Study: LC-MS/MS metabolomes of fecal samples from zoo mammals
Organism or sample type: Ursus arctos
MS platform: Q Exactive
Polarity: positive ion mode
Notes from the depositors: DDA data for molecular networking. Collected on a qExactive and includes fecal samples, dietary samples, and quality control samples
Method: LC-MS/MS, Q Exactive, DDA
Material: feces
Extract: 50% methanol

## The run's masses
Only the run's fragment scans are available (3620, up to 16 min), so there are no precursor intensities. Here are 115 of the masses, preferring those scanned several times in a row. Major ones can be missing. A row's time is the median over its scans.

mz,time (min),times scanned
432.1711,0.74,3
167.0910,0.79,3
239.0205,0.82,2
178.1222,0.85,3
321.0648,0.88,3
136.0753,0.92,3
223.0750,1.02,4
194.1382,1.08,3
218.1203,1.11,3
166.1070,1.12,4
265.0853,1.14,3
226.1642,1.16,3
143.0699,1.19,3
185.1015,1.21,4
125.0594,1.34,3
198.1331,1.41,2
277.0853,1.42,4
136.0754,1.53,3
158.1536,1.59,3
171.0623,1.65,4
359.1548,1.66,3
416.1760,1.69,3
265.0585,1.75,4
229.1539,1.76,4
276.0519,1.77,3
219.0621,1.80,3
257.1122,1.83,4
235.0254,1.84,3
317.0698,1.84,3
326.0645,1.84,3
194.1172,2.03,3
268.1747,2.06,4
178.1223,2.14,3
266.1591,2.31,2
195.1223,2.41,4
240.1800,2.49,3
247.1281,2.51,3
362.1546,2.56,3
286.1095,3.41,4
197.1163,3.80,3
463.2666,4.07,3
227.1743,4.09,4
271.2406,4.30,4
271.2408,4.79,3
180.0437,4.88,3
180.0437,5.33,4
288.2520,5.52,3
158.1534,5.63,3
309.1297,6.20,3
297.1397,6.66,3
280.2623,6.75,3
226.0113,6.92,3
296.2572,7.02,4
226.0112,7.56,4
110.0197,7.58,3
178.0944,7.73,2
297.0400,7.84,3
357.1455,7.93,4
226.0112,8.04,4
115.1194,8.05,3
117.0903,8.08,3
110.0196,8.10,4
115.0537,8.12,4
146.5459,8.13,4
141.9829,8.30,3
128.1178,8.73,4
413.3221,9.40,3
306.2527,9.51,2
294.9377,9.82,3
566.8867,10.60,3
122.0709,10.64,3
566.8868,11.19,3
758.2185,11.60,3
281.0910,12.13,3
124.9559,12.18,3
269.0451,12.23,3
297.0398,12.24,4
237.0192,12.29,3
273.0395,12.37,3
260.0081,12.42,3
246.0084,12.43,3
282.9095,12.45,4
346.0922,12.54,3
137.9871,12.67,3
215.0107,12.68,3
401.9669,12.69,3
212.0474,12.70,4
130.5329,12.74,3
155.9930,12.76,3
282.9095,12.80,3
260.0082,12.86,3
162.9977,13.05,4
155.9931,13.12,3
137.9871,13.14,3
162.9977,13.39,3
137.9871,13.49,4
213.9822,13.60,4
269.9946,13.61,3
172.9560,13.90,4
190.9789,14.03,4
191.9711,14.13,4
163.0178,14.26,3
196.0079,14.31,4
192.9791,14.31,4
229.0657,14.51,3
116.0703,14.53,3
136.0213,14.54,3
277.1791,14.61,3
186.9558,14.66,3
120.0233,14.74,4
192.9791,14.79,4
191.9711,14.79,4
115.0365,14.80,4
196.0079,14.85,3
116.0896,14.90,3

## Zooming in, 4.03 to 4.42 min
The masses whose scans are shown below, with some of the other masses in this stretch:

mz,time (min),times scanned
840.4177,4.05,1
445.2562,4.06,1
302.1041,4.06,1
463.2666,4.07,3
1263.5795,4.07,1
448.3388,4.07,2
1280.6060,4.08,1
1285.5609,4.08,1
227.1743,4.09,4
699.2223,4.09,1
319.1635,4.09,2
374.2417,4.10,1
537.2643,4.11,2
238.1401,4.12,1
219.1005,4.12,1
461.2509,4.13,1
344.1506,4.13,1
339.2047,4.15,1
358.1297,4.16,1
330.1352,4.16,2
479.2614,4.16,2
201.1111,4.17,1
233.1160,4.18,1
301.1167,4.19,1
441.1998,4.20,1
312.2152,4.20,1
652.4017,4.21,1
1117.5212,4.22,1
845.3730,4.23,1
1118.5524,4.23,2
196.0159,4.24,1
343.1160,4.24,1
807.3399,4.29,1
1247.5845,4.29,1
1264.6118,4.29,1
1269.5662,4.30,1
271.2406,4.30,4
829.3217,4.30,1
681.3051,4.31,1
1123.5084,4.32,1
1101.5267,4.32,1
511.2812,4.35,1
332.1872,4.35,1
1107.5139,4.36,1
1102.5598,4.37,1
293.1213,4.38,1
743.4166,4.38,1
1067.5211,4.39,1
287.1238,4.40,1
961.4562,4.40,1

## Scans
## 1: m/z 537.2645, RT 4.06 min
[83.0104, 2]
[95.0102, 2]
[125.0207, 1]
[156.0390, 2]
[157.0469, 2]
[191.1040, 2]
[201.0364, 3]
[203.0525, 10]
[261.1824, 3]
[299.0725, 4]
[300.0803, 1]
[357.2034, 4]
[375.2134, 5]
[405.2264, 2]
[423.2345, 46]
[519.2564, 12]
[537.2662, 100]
Tentative composition C26H42NaO10+.
Peaks:
537.2662: precursor
519.2564: C26H40NaO9+ loss of H2O
423.2345: C21H36NaO7+
405.2264: C23H33O6+
375.2134: C20H32NaO5+
357.2034: C20H30NaO4+
299.0725: C11H16NaO8+
261.1824: C15H26NaO2+
203.0525: C6H12NaO6+
201.0364: C6H10NaO6+
191.1040: C10H16NaO2+
95.0102: C3H4NaO2+
83.0104: C2H4NaO2+

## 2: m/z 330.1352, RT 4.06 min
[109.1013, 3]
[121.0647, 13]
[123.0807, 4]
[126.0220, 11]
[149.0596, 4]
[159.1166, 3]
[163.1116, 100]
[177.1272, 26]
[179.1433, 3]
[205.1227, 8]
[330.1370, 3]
Ion formula C15H24NO5S+; adduct and structure open.
Peaks:
330.1370: precursor
205.1227: C13H17O2+
177.1272: C12H17O+
163.1116: C11H15O+
149.0596: C9H9O2+
126.0220: C2H8NO3S+
121.0647: C8H9O+

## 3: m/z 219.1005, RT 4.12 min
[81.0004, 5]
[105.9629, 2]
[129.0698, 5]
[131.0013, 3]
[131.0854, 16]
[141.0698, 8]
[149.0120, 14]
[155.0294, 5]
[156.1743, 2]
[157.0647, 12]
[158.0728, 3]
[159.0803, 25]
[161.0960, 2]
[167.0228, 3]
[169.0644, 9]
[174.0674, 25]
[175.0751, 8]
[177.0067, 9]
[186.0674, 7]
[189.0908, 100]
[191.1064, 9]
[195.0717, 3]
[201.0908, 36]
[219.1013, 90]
Ion formula C13H15O3+; adduct and structure open.
Peaks:
219.1013: precursor
201.0908: C13H13O2+ loss of H2O
191.1064: C12H15O2+ loss of CO
189.0908: C12H13O2+ loss of CH2O
175.0751: C11H11O2+ loss of C2H4O
174.0674: C11H10O2+•
169.0644: C12H9O+
159.0803: C11H11O+ loss of C2H4O2
157.0647: C11H9O+ loss of C2H6O2
141.0698: C11H9+ loss of C2H6O3
131.0854: C10H11+ loss of C3H4O3
129.0698: C10H9+ loss of C3H6O3

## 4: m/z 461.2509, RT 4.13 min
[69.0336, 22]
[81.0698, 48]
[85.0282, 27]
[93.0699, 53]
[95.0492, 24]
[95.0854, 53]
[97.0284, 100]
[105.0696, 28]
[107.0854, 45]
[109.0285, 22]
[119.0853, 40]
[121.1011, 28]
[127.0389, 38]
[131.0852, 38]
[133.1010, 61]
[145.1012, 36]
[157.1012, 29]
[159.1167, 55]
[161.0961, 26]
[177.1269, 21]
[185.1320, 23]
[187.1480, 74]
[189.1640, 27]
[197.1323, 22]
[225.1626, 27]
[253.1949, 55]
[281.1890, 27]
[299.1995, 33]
Tentative composition C26H37O7+.
Peaks:
299.1995: C20H27O2+
281.1890: C20H25O+
253.1949: C19H25+
197.1323: C15H17+
189.1640: C14H21+
187.1480: C14H19+
185.1320: C14H17+
177.1269: C12H17O+
161.0961: C11H13O+
159.1167: C12H15+
157.1012: C12H13+
145.1012: C11H13+
133.1010: C10H13+
131.0852: C10H11+
127.0389: C6H7O3+
121.1011: C9H13+
119.0853: C9H11+
109.0285: C6H5O2+
107.0854: C8H11+
105.0696: C8H9+
97.0284: C5H5O2+
95.0854: C7H11+
95.0492: C6H7O+
93.0699: C7H9+
85.0282: C4H5O2+
81.0698: C6H9+
69.0336: C4H5O+

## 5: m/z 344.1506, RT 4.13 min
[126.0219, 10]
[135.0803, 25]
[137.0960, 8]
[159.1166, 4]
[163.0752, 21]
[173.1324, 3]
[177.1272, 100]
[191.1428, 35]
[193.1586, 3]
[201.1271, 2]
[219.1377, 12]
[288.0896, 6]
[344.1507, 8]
Tentative composition C16H26NO5S+. This scan alone may not settle the call.
Peaks:
344.1507: precursor
288.0896: C12H18NO5S+ loss of C4H8
219.1377: C14H19O2+
191.1428: C13H19O+
177.1272: C12H17O+
163.0752: C10H11O2+
137.0960: C9H13O+
135.0803: C9H11O+
126.0219: C2H8NO3S+

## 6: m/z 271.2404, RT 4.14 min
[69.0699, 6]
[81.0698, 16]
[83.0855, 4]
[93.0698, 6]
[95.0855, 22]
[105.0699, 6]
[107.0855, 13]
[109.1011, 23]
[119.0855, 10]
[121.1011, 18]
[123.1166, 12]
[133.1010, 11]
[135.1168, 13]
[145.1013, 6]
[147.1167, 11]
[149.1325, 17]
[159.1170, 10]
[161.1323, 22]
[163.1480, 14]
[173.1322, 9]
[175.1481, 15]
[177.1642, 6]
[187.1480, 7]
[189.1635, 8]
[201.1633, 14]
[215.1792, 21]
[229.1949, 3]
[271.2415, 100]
Ion formula C20H31+; adduct and structure open.
Peaks:
271.2415: precursor
229.1949: C17H25+ loss of C3H6
215.1792: C16H23+ loss of C4H8
201.1633: C15H21+ loss of C5H10
189.1635: C14H21+ loss of C6H10
187.1480: C14H19+ loss of C6H12
177.1642: C13H21+ loss of C7H10
175.1481: C13H19+ loss of C7H12
173.1322: C13H17+ loss of C7H14
163.1480: C12H19+
161.1323: C12H17+
159.1170: C12H15+
149.1325: C11H17+
147.1167: C11H15+
145.1013: C11H13+
135.1168: C10H15+
133.1010: C10H13+
123.1166: C9H15+
121.1011: C9H13+
119.0855: C9H11+
109.1011: C8H13+
107.0855: C8H11+
105.0699: C8H9+
95.0855: C7H11+
93.0698: C7H9+
83.0855: C6H11+
81.0698: C6H9+
69.0699: C5H9+

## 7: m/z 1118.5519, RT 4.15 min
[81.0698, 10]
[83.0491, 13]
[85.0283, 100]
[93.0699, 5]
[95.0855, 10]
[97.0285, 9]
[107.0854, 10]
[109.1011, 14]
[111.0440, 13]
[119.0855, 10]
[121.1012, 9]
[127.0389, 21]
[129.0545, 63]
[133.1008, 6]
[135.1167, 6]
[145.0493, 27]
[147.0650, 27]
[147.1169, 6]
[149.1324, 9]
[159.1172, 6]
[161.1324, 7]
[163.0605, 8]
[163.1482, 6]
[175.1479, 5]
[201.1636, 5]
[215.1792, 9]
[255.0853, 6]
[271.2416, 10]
Tentatively C=CC(C)(CCC=C(C)CCC=C(C)CCC=C(C)COC1OC(COC2OC(C)C(O)C(O)C2O)C(O)C(O)C1OC1OC(CO)C(O)C(O)C1O)OC1OC(CO)C(O)C(O)C1OC1OC(CO)C(O)C(O)C1O or a related isomer (C50H84O26, [M+NH4]+). Class: Prenol lipids.
Peaks:
271.2416: C20H31+
255.0853: C12H15O6+
215.1792: C16H23+
201.1636: C15H21+
175.1479: C13H19+
163.1482: C12H19+
163.0605: C6H11O5+
161.1324: C12H17+
159.1172: C12H15+
149.1324: C11H17+
147.1169: C11H15+
147.0650: C6H11O4+
145.0493: C6H9O4+
135.1167: C10H15+
133.1008: C10H13+
129.0545: C6H9O3+
127.0389: C6H7O3+
121.1012: C9H13+
119.0855: C9H11+
111.0440: C6H7O2+
109.1011: C8H13+
107.0854: C8H11+
97.0285: C5H5O2+
95.0855: C7H11+
93.0699: C7H9+
85.0283: C4H5O2+
83.0491: C5H7O+
81.0698: C6H9+

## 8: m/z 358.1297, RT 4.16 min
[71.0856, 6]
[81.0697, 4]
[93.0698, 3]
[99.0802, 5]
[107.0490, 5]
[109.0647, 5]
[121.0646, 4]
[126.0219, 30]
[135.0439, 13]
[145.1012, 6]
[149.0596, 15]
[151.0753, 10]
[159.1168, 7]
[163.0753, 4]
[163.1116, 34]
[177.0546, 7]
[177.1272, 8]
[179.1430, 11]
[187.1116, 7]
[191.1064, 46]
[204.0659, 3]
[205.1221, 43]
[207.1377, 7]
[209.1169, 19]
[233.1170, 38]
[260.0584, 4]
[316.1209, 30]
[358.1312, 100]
Tentative composition C16H24NO6S+.
Peaks:
358.1312: precursor
316.1209: C14H22NO5S+ loss of C2H2O
260.0584: C10H14NO5S+ loss of C6H10O
233.1170: C14H17O3+
209.1169: C12H17O3+
207.1377: C13H19O2+
205.1221: C13H17O2+
204.0659: C11H10NO3+
191.1064: C12H15O2+
187.1116: C13H15O+
179.1430: C12H19O+
177.1272: C12H17O+
177.0546: C10H9O3+
163.1116: C11H15O+
163.0753: C10H11O2+
159.1168: C12H15+
151.0753: C9H11O2+
149.0596: C9H9O2+
145.1012: C11H13+
135.0439: C8H7O2+
126.0219: C2H8NO3S+
121.0646: C8H9O+
109.0647: C7H9O+
107.0490: C7H7O+
99.0802: C6H11O+
93.0698: C7H9+
81.0697: C6H9+
71.0856: C5H11+

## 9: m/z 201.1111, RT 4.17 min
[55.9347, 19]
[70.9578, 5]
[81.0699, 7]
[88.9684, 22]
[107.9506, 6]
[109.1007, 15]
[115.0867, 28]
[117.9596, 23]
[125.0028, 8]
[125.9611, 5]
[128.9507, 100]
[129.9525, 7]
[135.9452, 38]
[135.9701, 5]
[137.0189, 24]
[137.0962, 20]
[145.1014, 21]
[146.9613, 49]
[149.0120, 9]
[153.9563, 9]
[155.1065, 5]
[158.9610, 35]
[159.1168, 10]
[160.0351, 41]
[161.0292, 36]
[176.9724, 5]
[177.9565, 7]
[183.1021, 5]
Tentative composition C10H17O4+. This scan alone may not settle the call. Much of the strong signal is not assigned to this ion.

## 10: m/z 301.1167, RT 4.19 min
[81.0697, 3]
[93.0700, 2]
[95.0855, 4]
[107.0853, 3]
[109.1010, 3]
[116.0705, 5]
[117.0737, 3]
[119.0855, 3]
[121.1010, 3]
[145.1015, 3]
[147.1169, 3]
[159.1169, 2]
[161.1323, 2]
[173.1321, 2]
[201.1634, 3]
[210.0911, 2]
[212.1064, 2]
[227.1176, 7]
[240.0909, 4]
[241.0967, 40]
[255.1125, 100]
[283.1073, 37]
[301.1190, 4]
Likely formula C16H16N2O4 ([M+H]+, ion C16H17N2O4+).
Candidates for C16H16N2O4 [M+H]+, with the chance of each:
C=CC1=C(C)C(=CC2=C(C)C(=CCC(=O)O)C(=O)N2)NC1=O (in silico) (0.05)
C=CC1=C(C)C(=O)NC1=CC1=C(C)C(=CCC(=O)O)C(=O)N1 (in silico) (0.05)
none of these (0.90)
Peaks:
301.1190: precursor
283.1073: C16H15N2O3+ loss of H2O
255.1125: C15H15N2O2+ loss of CH2O2
241.0967: C14H13N2O2+ loss of C2H4O2
227.1176: C14H15N2O+ loss of C2H2O3
116.0705: C5H10NO2+

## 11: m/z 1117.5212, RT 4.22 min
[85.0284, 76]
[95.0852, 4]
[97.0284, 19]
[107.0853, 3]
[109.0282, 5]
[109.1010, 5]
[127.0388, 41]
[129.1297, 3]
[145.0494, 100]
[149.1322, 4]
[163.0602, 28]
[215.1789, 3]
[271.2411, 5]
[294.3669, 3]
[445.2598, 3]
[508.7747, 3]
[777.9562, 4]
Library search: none. No confident formula. By mass alone: 163.0602 C6H11O5+, 145.0494 C6H9O4+, 127.0388 C6H7O3+, 109.1010 C8H13+, 109.0282 C6H5O2+, 97.0284 C5H5O2+, 85.0284 C4H5O2+.

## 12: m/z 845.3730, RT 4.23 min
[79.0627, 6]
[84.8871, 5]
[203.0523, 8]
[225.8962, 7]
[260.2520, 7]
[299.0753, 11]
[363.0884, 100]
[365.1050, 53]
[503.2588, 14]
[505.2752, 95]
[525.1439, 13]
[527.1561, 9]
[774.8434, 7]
Tentative composition C38H62NaO19+.
Peaks:
527.1561: C18H32NaO16+
505.2752: C26H42NaO8+
365.1050: C12H22NaO11+
363.0884: C12H20NaO11+
299.0753: C13H15O8+
203.0523: C6H12NaO6+

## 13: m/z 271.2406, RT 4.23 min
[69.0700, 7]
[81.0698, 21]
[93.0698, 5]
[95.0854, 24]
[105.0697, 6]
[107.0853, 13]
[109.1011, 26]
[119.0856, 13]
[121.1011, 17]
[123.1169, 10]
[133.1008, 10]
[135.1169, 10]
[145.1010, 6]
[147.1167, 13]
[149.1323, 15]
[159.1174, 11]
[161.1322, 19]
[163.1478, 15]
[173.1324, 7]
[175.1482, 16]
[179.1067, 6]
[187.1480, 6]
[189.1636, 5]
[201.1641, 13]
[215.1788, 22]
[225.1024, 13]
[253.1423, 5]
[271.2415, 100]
Ion formula C20H31+; adduct and structure open.
Peaks:
271.2415: precursor
215.1788: C16H23+ loss of C4H8
201.1641: C15H21+ loss of C5H10
189.1636: C14H21+ loss of C6H10
187.1480: C14H19+ loss of C6H12
175.1482: C13H19+ loss of C7H12
173.1324: C13H17+ loss of C7H14
163.1478: C12H19+
161.1322: C12H17+
159.1174: C12H15+
149.1323: C11H17+
147.1167: C11H15+
145.1010: C11H13+
135.1169: C10H15+
133.1008: C10H13+
123.1169: C9H15+
121.1011: C9H13+
119.0856: C9H11+
109.1011: C8H13+
107.0853: C8H11+
105.0697: C8H9+
95.0854: C7H11+
93.0698: C7H9+
81.0698: C6H9+
69.0700: C5H9+

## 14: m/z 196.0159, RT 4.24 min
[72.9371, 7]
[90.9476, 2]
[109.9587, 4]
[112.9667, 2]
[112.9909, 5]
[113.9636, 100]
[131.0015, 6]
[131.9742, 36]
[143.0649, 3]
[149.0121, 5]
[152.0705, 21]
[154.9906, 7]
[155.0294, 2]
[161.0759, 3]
Probably not a sample metabolite as such: iron adduct ion, FeC6H10N3O+.

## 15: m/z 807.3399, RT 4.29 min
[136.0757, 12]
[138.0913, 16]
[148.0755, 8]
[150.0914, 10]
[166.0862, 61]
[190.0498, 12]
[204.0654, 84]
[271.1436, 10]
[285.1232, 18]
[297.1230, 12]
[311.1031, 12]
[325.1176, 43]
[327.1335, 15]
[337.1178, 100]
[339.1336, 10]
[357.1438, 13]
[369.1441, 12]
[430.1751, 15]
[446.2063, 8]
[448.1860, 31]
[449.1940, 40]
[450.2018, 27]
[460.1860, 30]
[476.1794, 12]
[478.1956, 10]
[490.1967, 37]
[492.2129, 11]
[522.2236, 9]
Tentatively C=CC1=C(C)C(Cc2[nH]c(C3c4[nH]c(Cc5[nH]c(C=O)c(C)c5CCOC5OC(CO)C(O)C(O)C5O)c(C)c4C(=O)C3C(=O)OC)c(CCC(=O)O)c2C)NC1=O or a related isomer (C41H50N4O13, [M+H]+).
Peaks:
522.2236: C28H32N3O7+
492.2129: C27H30N3O6+
490.1967: C27H28N3O6+
478.1956: C26H28N3O6+
476.1794: C23H28N2O9+•
460.1860: C26H26N3O5+
450.2018: C25H28N3O5+
448.1860: C25H26N3O5+
446.2063: C26H28N3O4+
430.1751: C25H24N3O4+
369.1441: C20H21N2O5+
357.1438: C19H21N2O5+
339.1336: C19H19N2O4+
337.1178: C19H17N2O4+
327.1335: C18H19N2O4+
325.1176: C18H17N2O4+
311.1031: C17H15N2O4+
297.1230: C17H17N2O3+
285.1232: C16H17N2O3+
271.1436: C16H19N2O2+
204.0654: C11H10NO3+
190.0498: C10H8NO3+
166.0862: C9H12NO2+
150.0914: C9H12NO+
148.0755: C9H10NO+
138.0913: C8H12NO+
136.0757: C8H10NO+

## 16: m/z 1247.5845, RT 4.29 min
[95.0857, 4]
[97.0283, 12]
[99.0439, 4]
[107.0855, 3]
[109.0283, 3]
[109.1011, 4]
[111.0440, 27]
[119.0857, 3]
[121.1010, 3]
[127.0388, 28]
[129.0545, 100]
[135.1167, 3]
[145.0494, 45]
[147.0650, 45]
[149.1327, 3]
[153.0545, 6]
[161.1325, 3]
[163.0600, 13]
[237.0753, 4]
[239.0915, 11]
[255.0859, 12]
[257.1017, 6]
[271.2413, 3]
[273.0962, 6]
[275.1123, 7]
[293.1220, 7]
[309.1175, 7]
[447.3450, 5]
Tentatively C=CC(C)(CCC=C(C)CCC=C(C)CCC=C(C)COC1OC(COC2OC(C)C(O)C(O)C2O)C(OC2OC(C)C(OC3OC(CO)C(O)C(O)C3O)C(O)C2O)C(O)C1O)OC1OC(CO)C(O)C(O)C1OC1OC(CO)C(O)C(O)C1O or a related isomer (C56H94O30, [M+H]+). Class: Prenol lipids.
Peaks:
447.3450: C28H47O4+
309.1175: C12H21O9+
293.1220: C12H21O8+
275.1123: C12H19O7+
273.0962: C12H17O7+
257.1017: C12H17O6+
255.0859: C12H15O6+
239.0915: C12H15O5+
163.0600: C6H11O5+
153.0545: C8H9O3+
147.0650: C6H11O4+
145.0494: C6H9O4+
129.0545: C6H9O3+
127.0388: C6H7O3+
111.0440: C6H7O2+
99.0439: C5H7O2+
97.0283: C5H5O2+
95.0857: C7H11+

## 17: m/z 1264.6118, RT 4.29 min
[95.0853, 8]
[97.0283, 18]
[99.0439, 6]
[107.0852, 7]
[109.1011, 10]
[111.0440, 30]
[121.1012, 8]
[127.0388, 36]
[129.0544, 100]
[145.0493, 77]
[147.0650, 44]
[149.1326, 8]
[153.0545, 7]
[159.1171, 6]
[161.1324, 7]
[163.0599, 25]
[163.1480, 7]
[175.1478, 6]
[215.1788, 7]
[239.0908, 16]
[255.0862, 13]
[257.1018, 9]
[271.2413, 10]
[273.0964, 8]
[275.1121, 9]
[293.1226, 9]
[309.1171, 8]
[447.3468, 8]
Appears at about the same time as scan 16, and together they fit one molecule, C56H94O30, as [M+H]+ there and [M+NH4]+ here. Tentatively C=CC(C)(CCC=C(C)CCC=C(C)CCC=C(C)COC1OC(COC2OC(C)C(O)C(O)C2O)C(OC2OC(C)C(OC3OC(CO)C(O)C(O)C3O)C(O)C2O)C(O)C1O)OC1OC(CO)C(O)C(O)C1OC1OC(CO)C(O)C(O)C1O or a related isomer (C56H94O30, [M+NH4]+). Class: Prenol lipids.
Candidates for C56H94O30 [M+NH4]+, with the chance of each:
C=CC(C)(CCC=C(C)CCC=C(C)CCC=C(C)COC1OC(COC2OC(C)C(O)C(O)C2O)C(OC2OC(C)C(OC3OC(CO)C(O)C(O)C3O)C(O)C2O)C(O)C1O)OC1OC(CO)C(O)C(O)C1OC1OC(CO)C(O)C(O)C1O (0.18)
C=CC(C)(CCC=C(C)CCC=C(C)CCC=C(C)COC1OC(COC2OC(C)C(O)C(O)C2O)C(O)C(OC2OC(C)C(O)C(O)C2O)C1OC1OC(CO)C(O)C(O)C1O)OC1OC(CO)C(O)C(O)C1OC1OC(CO)C(O)C(O)C1O (0.14)
C=CC(C)(CCC=C(C)CCC=C(C)CCC=C(C)COC1OC(COC2OC(C)C(O)C(O)C2O)C(OC2OC(C)C(O)C(O)C2O)C(O)C1O)OC1OC(CO)C(OC2OC(CO)C(O)C(O)C2O)C(O)C1OC1OC(CO)C(O)C(O)C1O (0.11)
none of these (0.57)
Peaks:
447.3468: C28H47O4+
309.1171: C12H21O9+
293.1226: C12H21O8+
275.1121: C12H19O7+
273.0964: C12H17O7+
271.2413: C20H31+
257.1018: C12H17O6+
255.0862: C12H15O6+
239.0908: C12H15O5+
215.1788: C16H23+
175.1478: C13H19+
163.1480: C12H19+
163.0599: C6H11O5+
161.1324: C12H17+
159.1171: C12H15+
153.0545: C8H9O3+
149.1326: C11H17+
147.0650: C6H11O4+
145.0493: C6H9O4+
129.0544: C6H9O3+
127.0388: C6H7O3+
121.1012: C9H13+
111.0440: C6H7O2+
109.1011: C8H13+
107.0852: C8H11+
99.0439: C5H7O2+
97.0283: C5H5O2+
95.0853: C7H11+

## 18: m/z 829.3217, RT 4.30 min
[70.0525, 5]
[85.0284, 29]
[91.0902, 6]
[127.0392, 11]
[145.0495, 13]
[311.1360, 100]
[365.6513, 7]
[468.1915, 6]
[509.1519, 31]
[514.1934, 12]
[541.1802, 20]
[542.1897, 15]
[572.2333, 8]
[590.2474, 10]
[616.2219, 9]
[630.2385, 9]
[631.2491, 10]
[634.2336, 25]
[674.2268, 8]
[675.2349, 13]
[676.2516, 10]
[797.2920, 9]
Appears at about the same time as scan 15, and the two masses fit one molecule, C41H50N4O13, as [M+H]+ there and [M+Na]+ here. So this ion is probably C41H50N4NaO13+.
Peaks:
675.2349: C39H35N2O9+
542.1897: C28H29N3NaO7+
145.0495: C6H9O4+
127.0392: C6H7O3+
85.0284: C4H5O2+

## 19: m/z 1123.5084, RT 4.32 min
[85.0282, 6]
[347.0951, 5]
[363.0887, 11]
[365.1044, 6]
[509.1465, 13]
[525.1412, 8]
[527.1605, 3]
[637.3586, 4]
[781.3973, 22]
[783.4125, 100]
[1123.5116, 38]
Tentatively Capsianoside III, C=CC(C)(CCC=C(C)CCC=C(C)CCC=C(C)COC1OC(CO)C(O)C(O)C1OC1OC(COC2OC(C)C(O)C(O)C2O)C(O)C(O)C1O)OC1OC(CO)C(O)C(O)C1OC1OC(CO)C(O)C(O)C1O or a related isomer (C50H84O26, [M+Na]+). Class: Prenol lipids.
Candidates for C50H84O26 [M+Na]+, with the chance of each:
Capsianoside III, C=CC(C)(CCC=C(C)CCC=C(C)CCC=C(C)COC1OC(CO)C(O)C(O)C1OC1OC(COC2OC(C)C(O)C(O)C2O)C(O)C(O)C1O)OC1OC(CO)C(O)C(O)C1OC1OC(CO)C(O)C(O)C1O (0.28)
C=CC(C)(CCC=C(C)CCC=C(C)CCC=C(C)COC1OC(COC2OC(C)C(O)C(O)C2O)C(O)C(O)C1OC1OC(CO)C(O)C(O)C1O)OC1OC(CO)C(O)C(O)C1OC1OC(CO)C(O)C(O)C1O (0.17)
C=CC(C)(CCC=C(C)CCC=C(C)C(O)CC=C(C)COC1OC(COC2OC(C)C(O)C(O)C2O)C(OC2OC(C)C(O)C(O)C2O)C(O)C1O)OC1OC(CO)C(O)C(O)C1OC1OC(CO)C(O)C(O)C1O (0.15)
C=CC(C)(CCC=C(C)CCC=C(C)CCC=C(C)COC1OC(COC2OC(C)C(O)C(O)C2O)C(O)C(O)C1OC1OC(CO)C(O)C(O)C1O)OC1OC(CO)C(OC2OC(CO)C(O)C(O)C2O)C(O)C1O (0.03)
none of these (0.37)
Peaks:
1123.5116: precursor
783.4125: C38H64NaO15+
509.1465: C18H30NaO15+
365.1044: C12H22NaO11+
363.0887: C12H20NaO11+
347.0951: C12H20NaO10+
85.0282: C4H5O2+

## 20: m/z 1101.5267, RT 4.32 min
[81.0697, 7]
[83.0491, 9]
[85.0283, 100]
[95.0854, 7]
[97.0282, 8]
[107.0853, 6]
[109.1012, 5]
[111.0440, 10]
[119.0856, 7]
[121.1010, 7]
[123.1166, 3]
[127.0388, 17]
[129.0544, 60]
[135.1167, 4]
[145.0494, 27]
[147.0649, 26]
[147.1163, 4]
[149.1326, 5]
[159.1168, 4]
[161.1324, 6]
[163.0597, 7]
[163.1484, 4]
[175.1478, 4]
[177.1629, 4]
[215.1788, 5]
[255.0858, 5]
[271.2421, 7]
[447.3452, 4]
Appears at about the same time as scan 19, and the two masses fit one molecule, C50H84O26, as [M+Na]+ there and [M+H]+ here. Tentatively Capsianoside III, C=CC(C)(CCC=C(C)CCC=C(C)CCC=C(C)COC1OC(CO)C(O)C(O)C1OC1OC(COC2OC(C)C(O)C(O)C2O)C(O)C(O)C1O)OC1OC(CO)C(O)C(O)C1OC1OC(CO)C(O)C(O)C1O or a related isomer (C50H84O26, [M+H]+). Class: Prenol lipids.
Candidates for C50H84O26 [M+H]+, with the chance of each:
Capsianoside III, C=CC(C)(CCC=C(C)CCC=C(C)CCC=C(C)COC1OC(CO)C(O)C(O)C1OC1OC(COC2OC(C)C(O)C(O)C2O)C(O)C(O)C1O)OC1OC(CO)C(O)C(O)C1OC1OC(CO)C(O)C(O)C1O (0.08)
C=CC(C)(CCC=C(C)CCC=C(C)CCC=C(C)COC1OC(COC2OC(C)C(O)C(O)C2O)C(O)C(O)C1OC1OC(CO)C(O)C(O)C1O)OC1OC(CO)C(O)C(O)C1OC1OC(CO)C(O)C(O)C1O (0.07)
none of these (0.85)
Peaks:
447.3452: C28H47O4+
271.2421: C20H31+
255.0858: C12H15O6+
215.1788: C16H23+
163.1484: C12H19+
163.0597: C6H11O5+
161.1324: C12H17+
159.1168: C12H15+
149.1326: C11H17+
147.0649: C6H11O4+
145.0494: C6H9O4+
135.1167: C10H15+
129.0544: C6H9O3+
127.0388: C6H7O3+
121.1010: C9H13+
119.0856: C9H11+
111.0440: C6H7O2+
109.1012: C8H13+
107.0853: C8H11+
97.0282: C5H5O2+
95.0854: C7H11+
85.0283: C4H5O2+
83.0491: C5H7O+
81.0697: C6H9+

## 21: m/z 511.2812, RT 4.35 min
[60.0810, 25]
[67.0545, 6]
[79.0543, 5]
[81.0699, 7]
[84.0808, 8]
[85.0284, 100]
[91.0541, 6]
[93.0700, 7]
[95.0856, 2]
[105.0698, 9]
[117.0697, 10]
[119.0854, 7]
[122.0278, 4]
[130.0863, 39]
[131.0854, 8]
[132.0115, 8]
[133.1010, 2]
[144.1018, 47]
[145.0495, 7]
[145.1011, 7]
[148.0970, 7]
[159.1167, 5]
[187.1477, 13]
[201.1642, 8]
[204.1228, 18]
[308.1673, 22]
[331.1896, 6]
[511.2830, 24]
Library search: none. Tentative formulas, best first: C26H43N2O6S+ 0.71. If C26H43N2O6S+: assigned product ions: 331.1896 C20H27O4+, 308.1673 C17H26NO2S+, 204.1228 C9H18NO4+, 201.1642 C15H21+, 187.1477 C14H19+, 159.1167 C12H15+, 148.0970 C6H14NO3+, 145.1011 C11H13+, 145.0495 C6H9O4+, 144.1018 C7H14NO2+, 132.0115 C4H6NO2S+, 131.0854 C10H11+, 130.0863 C6H12NO2+, 122.0278 C3H8NO2S+, 119.0854 C9H11+, 117.0697 C9H9+, 105.0698 C8H9+, 93.0700 C7H9+, 91.0541 C7H7+, 85.0284 C4H5O2+, 84.0808 C5H10N+, 81.0699 C6H9+, 79.0543 C6H7+, 67.0545 C5H7+, 60.0810 C3H10N+.

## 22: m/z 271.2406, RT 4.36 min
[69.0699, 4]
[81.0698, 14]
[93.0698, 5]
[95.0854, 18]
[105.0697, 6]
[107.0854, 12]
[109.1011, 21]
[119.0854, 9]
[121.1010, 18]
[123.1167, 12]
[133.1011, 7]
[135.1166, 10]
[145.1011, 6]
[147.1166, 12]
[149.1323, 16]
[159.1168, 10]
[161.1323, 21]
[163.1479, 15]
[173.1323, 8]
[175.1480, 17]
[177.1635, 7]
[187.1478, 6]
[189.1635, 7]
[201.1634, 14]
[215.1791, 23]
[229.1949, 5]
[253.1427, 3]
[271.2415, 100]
Ion formula C20H31+; adduct and structure open.
Peaks:
271.2415: precursor
229.1949: C17H25+ loss of C3H6
215.1791: C16H23+ loss of C4H8
201.1634: C15H21+ loss of C5H10
189.1635: C14H21+ loss of C6H10
187.1478: C14H19+ loss of C6H12
177.1635: C13H21+ loss of C7H10
175.1480: C13H19+ loss of C7H12
173.1323: C13H17+ loss of C7H14
163.1479: C12H19+
161.1323: C12H17+
159.1168: C12H15+
149.1323: C11H17+
147.1166: C11H15+
145.1011: C11H13+
135.1166: C10H15+
133.1011: C10H13+
123.1167: C9H15+
121.1010: C9H13+
119.0854: C9H11+
109.1011: C8H13+
107.0854: C8H11+
105.0697: C8H9+
95.0854: C7H11+
93.0698: C7H9+
81.0698: C6H9+
69.0699: C5H9+

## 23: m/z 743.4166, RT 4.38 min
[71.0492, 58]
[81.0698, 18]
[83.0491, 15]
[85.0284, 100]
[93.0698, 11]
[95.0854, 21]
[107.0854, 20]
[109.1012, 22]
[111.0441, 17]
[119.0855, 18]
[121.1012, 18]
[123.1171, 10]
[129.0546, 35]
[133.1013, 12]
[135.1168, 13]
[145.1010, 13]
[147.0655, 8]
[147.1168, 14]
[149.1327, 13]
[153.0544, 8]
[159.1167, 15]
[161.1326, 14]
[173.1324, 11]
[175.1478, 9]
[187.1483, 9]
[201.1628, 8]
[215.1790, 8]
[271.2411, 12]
Likely formula C38H62O14 ([M+H]+, ion C38H63O14+).
Peaks:
271.2411: C20H31+
215.1790: C16H23+
201.1628: C15H21+
187.1483: C14H19+
175.1478: C13H19+
173.1324: C13H17+
161.1326: C12H17+
159.1167: C12H15+
153.0544: C8H9O3+
149.1327: C11H17+
147.1168: C11H15+
147.0655: C6H11O4+
145.1010: C11H13+
135.1168: C10H15+
133.1013: C10H13+
129.0546: C6H9O3+
123.1171: C9H15+
121.1012: C9H13+
119.0855: C9H11+
111.0441: C6H7O2+
109.1012: C8H13+
107.0854: C8H11+
95.0854: C7H11+
93.0698: C7H9+
85.0284: C4H5O2+
83.0491: C5H7O+
81.0698: C6H9+
71.0492: C4H7O+

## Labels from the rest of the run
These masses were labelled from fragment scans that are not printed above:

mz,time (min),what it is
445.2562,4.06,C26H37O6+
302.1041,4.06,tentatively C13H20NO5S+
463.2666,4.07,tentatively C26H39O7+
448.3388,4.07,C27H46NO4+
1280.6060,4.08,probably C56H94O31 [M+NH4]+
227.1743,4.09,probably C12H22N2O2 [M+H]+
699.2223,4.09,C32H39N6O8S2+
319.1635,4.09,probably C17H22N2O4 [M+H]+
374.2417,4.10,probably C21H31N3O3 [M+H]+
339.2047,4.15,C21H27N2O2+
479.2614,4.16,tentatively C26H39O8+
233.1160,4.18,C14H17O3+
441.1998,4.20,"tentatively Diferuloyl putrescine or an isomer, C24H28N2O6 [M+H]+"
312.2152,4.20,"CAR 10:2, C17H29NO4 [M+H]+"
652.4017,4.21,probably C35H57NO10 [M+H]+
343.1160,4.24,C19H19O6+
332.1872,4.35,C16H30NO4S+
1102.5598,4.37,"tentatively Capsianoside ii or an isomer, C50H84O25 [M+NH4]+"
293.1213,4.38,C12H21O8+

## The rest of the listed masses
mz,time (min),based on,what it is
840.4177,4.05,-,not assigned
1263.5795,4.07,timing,probably [M+H]+ of the molecule that gives 1280.6060 (C56H94O31)
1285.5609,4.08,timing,probably [M+Na]+ of the molecule that gives 1280.6060 (C56H94O31)
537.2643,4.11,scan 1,tentatively C26H42NaO10+
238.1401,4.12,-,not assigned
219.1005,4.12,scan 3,C13H15O3+
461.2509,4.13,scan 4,tentatively C26H37O7+
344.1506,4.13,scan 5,tentatively C16H26NO5S+
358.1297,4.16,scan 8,tentatively C16H24NO6S+
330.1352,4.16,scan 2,C15H24NO5S+
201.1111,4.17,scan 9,tentatively C10H17O4+ (the spectrum may be mixed)
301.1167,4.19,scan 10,probably C16H16N2O4 [M+H]+
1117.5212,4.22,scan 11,not assigned
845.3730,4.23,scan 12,tentatively C38H62NaO19+
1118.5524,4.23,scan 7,"tentatively C=CC(C)(CCC=C(C)CCC=C(C)CCC=C(C)COC1OC(COC2OC(C)C(O)C(O)C2O)C(O)C(O)C1OC1OC(CO)C(O)C(O)C1O)OC1OC(CO)C(O)C(O)C1OC1OC(CO)C(O)C(O)C1O or an isomer, C50H84O26 [M+NH4]+"
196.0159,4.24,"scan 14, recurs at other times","probably an iron adduct ion (perhaps background, or a peak's tail)"
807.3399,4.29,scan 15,"tentatively C=CC1=C(C)C(Cc2[nH]c(C3c4[nH]c(Cc5[nH]c(C=O)c(C)c5CCOC5OC(CO)C(O)C(O)C5O)c(C)c4C(=O)C3C(=O)OC)c(CCC(=O)O)c2C)NC1=O or an isomer, C41H50N4O13 [M+H]+"
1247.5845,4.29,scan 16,"tentatively C=CC(C)(CCC=C(C)CCC=C(C)CCC=C(C)COC1OC(COC2OC(C)C(O)C(O)C2O)C(OC2OC(C)C(OC3OC(CO)C(O)C(O)C3O)C(O)C2O)C(O)C1O)OC1OC(CO)C(O)C(O)C1OC1OC(CO)C(O)C(O)C1O or an isomer, C56H94O30 [M+H]+"
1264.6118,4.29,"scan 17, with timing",probably [M+NH4]+ of the molecule that gives 1247.5845 (C56H94O30)
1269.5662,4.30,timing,probably [M+Na]+ of the molecule that gives 1247.5845 (C56H94O30)
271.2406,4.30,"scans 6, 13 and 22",C20H31+
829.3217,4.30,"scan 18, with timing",probably [M+Na]+ of the molecule that gives 807.3399 (C41H50N4O13)
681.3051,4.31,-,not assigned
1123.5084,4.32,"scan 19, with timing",probably [M+Na]+ of the molecule that gives 1101.5267 (tentatively Capsianoside III or an isomer)
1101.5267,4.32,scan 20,"tentatively Capsianoside III or an isomer, C50H84O26 [M+H]+"
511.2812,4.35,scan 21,not assigned
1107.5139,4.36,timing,probably [M+Na]+ of the molecule that gives 1102.5598 (tentatively Capsianoside ii or an isomer)
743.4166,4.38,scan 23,probably C38H62O14 [M+H]+
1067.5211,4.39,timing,probably [M+H-H2O]+ of the molecule that gives 1102.5598 (tentatively Capsianoside ii or an isomer)
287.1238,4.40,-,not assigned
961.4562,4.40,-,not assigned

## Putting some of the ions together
- At 4.08 min, 3 masses probably come from one molecule, C56H94O31: 1280.6060 [M+NH4]+, 1263.5795 [M+H]+ and 1285.5609 [M+Na]+.
- At 4.29 min, 2 masses probably come from one molecule, tentatively C=CC1=C(C)C(Cc2[nH]c(C3c4[nH]c(Cc5[nH]c(C=O)c(C)c5CCOC5OC(CO)C(O)C(O)C5O)c(C)c4C(=O)C3C(=O)OC)c(CCC(=O)O)c2C)NC1=O or an isomer (C41H50N4O13): 807.3399 [M+H]+ and 829.3217 [M+Na]+.
- At 4.29 min, 3 masses probably come from one molecule, tentatively C=CC(C)(CCC=C(C)CCC=C(C)CCC=C(C)COC1OC(COC2OC(C)C(O)C(O)C2O)C(OC2OC(C)C(OC3OC(CO)C(O)C(O)C3O)C(O)C2O)C(O)C1O)OC1OC(CO)C(O)C(O)C1OC1OC(CO)C(O)C(O)C1O or an isomer (C56H94O30): 1247.5845 [M+H]+, 1269.5662 [M+Na]+ and 1264.6118 [M+NH4]+.
- At 4.32 min, 2 masses probably come from one molecule, tentatively Capsianoside III or an isomer (C50H84O26): 1101.5267 [M+H]+ and 1123.5084 [M+Na]+.
- At 4.37 min, 3 masses probably come from one molecule, tentatively Capsianoside ii or an isomer (C50H84O25): 1102.5598 [M+NH4]+, 1107.5139 [M+Na]+ and 1067.5211 [M+H-H2O]+.